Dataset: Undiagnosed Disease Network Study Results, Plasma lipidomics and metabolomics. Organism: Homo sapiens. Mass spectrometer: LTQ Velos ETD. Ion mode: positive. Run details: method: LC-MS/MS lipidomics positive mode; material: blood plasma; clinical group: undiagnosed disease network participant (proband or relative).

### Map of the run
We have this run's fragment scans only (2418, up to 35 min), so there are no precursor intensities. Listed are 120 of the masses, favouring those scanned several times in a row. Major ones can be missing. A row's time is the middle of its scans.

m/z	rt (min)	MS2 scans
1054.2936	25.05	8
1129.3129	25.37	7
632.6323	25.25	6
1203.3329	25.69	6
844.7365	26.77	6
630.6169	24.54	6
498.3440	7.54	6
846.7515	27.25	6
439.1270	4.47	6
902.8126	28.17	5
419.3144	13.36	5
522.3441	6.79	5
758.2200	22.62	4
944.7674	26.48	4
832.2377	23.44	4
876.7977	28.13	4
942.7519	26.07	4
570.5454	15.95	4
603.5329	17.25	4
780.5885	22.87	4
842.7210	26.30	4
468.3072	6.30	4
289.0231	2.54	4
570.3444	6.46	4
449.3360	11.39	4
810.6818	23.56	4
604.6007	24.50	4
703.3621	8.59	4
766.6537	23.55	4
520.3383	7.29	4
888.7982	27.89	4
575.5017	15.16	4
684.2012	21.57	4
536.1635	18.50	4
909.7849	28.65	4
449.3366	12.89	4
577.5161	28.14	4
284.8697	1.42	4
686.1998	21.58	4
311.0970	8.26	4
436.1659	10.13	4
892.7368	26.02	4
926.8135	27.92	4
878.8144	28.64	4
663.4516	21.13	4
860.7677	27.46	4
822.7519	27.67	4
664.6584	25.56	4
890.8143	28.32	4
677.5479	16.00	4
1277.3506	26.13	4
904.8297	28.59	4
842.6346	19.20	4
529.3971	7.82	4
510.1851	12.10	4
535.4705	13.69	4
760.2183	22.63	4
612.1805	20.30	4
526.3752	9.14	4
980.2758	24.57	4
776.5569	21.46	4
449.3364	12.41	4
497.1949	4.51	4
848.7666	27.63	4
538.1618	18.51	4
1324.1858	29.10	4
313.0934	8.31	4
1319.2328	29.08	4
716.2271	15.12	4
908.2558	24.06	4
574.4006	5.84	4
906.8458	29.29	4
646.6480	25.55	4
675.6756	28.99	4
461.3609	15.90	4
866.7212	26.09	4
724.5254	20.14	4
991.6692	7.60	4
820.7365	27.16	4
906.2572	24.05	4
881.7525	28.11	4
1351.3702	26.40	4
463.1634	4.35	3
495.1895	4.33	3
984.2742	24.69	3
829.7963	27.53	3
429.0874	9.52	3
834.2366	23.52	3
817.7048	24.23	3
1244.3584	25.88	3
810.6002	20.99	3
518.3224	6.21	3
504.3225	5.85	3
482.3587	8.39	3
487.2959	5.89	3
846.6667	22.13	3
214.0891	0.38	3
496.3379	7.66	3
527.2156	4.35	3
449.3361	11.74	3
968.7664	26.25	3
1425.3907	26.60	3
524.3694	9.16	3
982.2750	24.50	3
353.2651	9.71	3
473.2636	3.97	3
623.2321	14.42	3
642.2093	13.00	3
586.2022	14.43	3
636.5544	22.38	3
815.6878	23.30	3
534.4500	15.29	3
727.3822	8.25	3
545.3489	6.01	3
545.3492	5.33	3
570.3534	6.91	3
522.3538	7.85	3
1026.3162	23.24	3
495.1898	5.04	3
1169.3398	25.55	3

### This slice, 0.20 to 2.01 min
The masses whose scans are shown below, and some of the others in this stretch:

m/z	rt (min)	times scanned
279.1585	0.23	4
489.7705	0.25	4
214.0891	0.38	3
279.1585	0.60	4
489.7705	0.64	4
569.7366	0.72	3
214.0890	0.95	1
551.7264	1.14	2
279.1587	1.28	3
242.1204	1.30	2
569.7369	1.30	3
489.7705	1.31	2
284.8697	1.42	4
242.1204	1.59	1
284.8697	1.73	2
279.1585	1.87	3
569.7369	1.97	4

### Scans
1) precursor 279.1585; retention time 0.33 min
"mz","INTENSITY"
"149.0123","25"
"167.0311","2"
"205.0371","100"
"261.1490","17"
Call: Composition C16H23O4+; not identified further. A better scan would help confirm this. Much of the strong signal is not assigned to this ion.

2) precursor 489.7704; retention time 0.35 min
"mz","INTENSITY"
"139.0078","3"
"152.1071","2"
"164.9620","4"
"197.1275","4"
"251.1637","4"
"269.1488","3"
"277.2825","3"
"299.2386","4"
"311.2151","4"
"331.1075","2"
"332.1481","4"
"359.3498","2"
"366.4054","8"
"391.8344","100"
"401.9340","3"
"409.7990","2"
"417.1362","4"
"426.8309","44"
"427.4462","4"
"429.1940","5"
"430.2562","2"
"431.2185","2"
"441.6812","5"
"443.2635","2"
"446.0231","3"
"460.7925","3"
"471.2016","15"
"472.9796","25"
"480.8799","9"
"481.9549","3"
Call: Reads as inorganic or metal-containing ion. A better scan would help confirm this. Confidence 0.78.

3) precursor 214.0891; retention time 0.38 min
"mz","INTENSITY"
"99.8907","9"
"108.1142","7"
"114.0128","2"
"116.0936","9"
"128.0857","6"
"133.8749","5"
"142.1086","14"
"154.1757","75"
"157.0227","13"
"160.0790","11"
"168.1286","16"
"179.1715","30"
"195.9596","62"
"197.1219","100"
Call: Ion formula probably C10H16NO2S+. A better scan would help confirm this. Much of the strong signal is not assigned to this ion.

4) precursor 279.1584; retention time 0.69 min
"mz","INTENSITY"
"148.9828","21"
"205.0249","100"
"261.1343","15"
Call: Ion formula probably C16H23O4+. A better scan would help confirm this. Much of the strong signal is not assigned to this ion.

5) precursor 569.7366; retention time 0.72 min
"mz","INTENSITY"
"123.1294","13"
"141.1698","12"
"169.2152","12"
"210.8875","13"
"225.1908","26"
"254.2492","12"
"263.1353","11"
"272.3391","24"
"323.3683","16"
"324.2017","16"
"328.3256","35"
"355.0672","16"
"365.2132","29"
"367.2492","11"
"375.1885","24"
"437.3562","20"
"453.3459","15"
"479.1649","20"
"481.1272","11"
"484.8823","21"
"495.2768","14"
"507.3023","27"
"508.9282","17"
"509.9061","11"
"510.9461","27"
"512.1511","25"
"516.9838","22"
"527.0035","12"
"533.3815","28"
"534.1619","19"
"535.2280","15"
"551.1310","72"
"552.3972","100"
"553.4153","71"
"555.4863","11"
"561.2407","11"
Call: Reads as inorganic or metal-containing ion. A better scan would help confirm this. Confidence 0.76.

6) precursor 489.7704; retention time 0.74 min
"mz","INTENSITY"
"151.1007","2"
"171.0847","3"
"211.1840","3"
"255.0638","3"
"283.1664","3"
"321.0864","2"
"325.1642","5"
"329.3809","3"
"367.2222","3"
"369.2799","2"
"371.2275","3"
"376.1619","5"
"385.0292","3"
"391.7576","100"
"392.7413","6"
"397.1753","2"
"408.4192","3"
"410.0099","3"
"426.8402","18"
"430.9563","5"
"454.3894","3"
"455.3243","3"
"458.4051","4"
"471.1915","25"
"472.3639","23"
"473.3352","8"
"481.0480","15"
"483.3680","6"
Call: Reads as inorganic or metal-containing ion. A better scan would help confirm this. Confidence 0.78.

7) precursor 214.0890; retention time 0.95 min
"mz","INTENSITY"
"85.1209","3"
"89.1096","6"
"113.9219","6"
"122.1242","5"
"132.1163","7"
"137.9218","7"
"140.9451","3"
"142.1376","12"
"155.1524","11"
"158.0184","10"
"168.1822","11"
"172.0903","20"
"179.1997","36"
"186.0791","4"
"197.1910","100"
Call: Ion formula probably C10H16NO2S+. A better scan would help confirm this. Much of the strong signal is not assigned to this ion.

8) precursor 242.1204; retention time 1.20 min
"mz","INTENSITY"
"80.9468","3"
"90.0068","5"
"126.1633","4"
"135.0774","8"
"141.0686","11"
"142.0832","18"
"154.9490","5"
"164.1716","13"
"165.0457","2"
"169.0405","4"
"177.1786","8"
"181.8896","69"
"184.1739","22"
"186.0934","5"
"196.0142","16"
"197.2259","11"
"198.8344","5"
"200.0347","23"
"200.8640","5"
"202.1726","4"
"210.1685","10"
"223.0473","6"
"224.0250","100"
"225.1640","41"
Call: Ion formula probably C12H20NO2S+. A better scan would help confirm this. Much of the strong signal is not assigned to this ion.

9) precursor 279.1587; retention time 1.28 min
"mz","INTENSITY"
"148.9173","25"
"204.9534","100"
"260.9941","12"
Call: Ion formula probably C16H23O4+. A better scan would help confirm this. Much of the strong signal is not assigned to this ion.

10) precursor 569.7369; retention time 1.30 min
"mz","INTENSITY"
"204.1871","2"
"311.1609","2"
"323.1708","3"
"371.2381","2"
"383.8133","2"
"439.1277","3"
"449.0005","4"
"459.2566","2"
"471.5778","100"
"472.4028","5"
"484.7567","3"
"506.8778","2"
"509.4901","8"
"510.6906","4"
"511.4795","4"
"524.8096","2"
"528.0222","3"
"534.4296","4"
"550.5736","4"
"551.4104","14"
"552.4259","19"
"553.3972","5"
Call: Reads as inorganic or metal-containing ion. A better scan would help confirm this. Confidence 0.77.

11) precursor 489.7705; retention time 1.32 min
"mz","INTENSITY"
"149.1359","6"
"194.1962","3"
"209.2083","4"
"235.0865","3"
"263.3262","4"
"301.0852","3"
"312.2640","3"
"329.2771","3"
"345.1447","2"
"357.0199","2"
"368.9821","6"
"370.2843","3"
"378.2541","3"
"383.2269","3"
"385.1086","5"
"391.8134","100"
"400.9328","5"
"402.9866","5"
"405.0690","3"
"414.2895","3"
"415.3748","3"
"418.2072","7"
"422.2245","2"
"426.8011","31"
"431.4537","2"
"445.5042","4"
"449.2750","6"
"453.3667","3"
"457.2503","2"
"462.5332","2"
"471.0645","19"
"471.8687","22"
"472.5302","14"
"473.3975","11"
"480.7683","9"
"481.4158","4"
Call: Reads as inorganic or metal-containing ion. A better scan would help confirm this. Confidence 0.78.

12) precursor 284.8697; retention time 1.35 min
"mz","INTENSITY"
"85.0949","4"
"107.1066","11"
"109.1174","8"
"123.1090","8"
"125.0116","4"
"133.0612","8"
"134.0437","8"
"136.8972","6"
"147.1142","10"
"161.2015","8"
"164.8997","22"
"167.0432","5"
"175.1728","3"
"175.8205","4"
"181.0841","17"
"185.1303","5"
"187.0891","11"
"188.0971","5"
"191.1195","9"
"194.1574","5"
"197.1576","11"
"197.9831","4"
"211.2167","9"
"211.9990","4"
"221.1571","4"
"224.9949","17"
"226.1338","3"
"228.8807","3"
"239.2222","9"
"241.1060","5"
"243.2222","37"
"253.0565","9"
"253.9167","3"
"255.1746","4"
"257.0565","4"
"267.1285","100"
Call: Reads as inorganic or metal-containing ion. A better scan would help confirm this. Confidence 0.78.

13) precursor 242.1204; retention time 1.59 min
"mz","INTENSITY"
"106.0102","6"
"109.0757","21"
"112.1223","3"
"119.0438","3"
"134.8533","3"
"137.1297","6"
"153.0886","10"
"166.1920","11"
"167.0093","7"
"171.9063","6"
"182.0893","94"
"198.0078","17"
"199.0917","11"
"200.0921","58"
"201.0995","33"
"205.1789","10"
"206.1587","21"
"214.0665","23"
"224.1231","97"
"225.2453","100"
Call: Ion formula probably C12H20NO2S+. A better scan would help confirm this. Much of the strong signal is not assigned to this ion.

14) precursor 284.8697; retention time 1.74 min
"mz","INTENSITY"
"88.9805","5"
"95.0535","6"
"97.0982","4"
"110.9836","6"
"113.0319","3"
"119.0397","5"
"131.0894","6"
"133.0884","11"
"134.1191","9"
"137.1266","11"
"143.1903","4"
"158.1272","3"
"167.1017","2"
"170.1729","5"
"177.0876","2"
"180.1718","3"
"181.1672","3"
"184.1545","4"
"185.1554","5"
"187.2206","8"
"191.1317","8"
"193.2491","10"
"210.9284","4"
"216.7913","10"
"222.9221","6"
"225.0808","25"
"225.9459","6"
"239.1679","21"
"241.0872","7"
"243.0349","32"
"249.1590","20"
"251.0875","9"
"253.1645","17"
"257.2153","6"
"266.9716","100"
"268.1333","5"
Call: Reads as inorganic or metal-containing ion. A better scan would help confirm this. Confidence 0.78.

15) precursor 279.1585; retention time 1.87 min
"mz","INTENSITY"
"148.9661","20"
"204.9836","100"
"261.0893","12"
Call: Composition C16H23O4+; not identified further. A better scan would help confirm this. Much of the strong signal is not assigned to this ion.

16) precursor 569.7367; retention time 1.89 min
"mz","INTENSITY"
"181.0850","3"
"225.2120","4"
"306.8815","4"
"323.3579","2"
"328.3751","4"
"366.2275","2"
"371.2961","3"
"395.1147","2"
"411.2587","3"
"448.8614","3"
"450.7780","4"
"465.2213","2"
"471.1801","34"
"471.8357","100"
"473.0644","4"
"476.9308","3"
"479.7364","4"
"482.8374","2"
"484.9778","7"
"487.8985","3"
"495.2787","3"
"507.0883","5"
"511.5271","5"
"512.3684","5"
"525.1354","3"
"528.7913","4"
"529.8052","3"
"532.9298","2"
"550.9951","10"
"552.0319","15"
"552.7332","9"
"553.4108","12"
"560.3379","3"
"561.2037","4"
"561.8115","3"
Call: Reads as inorganic or metal-containing ion. A better scan would help confirm this. Confidence 0.77.

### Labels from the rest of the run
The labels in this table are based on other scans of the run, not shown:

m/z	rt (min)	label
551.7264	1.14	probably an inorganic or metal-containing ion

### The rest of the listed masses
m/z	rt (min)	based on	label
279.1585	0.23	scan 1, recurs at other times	probably C16H23O4+ (the spectrum may be mixed) (perhaps background, or a peak's tail)
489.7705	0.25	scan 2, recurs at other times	probably an inorganic or metal-containing ion (perhaps background, or a peak's tail)
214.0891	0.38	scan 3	tentatively C10H16NO2S+ (the spectrum may be mixed)
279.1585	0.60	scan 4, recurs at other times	tentatively C16H23O4+ (the spectrum may be mixed) (perhaps background, or a peak's tail)
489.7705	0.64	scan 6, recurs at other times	probably an inorganic or metal-containing ion (perhaps background, or a peak's tail)
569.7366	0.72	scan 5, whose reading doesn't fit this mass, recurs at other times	unknown (perhaps background, or a peak's tail)
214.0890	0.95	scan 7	tentatively C10H16NO2S+ (the spectrum may be mixed)
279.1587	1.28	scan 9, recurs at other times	tentatively C16H23O4+ (the spectrum may be mixed) (perhaps background, or a peak's tail)
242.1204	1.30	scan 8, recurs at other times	tentatively C12H20NO2S+ (the spectrum may be mixed) (perhaps background, or a peak's tail)
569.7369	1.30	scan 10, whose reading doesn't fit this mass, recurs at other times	unknown (perhaps background, or a peak's tail)
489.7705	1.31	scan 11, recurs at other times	probably an inorganic or metal-containing ion (perhaps background, or a peak's tail)
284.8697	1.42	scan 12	probably an inorganic or metal-containing ion
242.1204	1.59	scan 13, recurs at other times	tentatively C12H20NO2S+ (the spectrum may be mixed) (perhaps background, or a peak's tail)
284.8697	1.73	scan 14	probably an inorganic or metal-containing ion
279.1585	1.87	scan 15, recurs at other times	probably C16H23O4+ (the spectrum may be mixed) (perhaps background, or a peak's tail)
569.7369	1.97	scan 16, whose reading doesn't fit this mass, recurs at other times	unknown (perhaps background, or a peak's tail)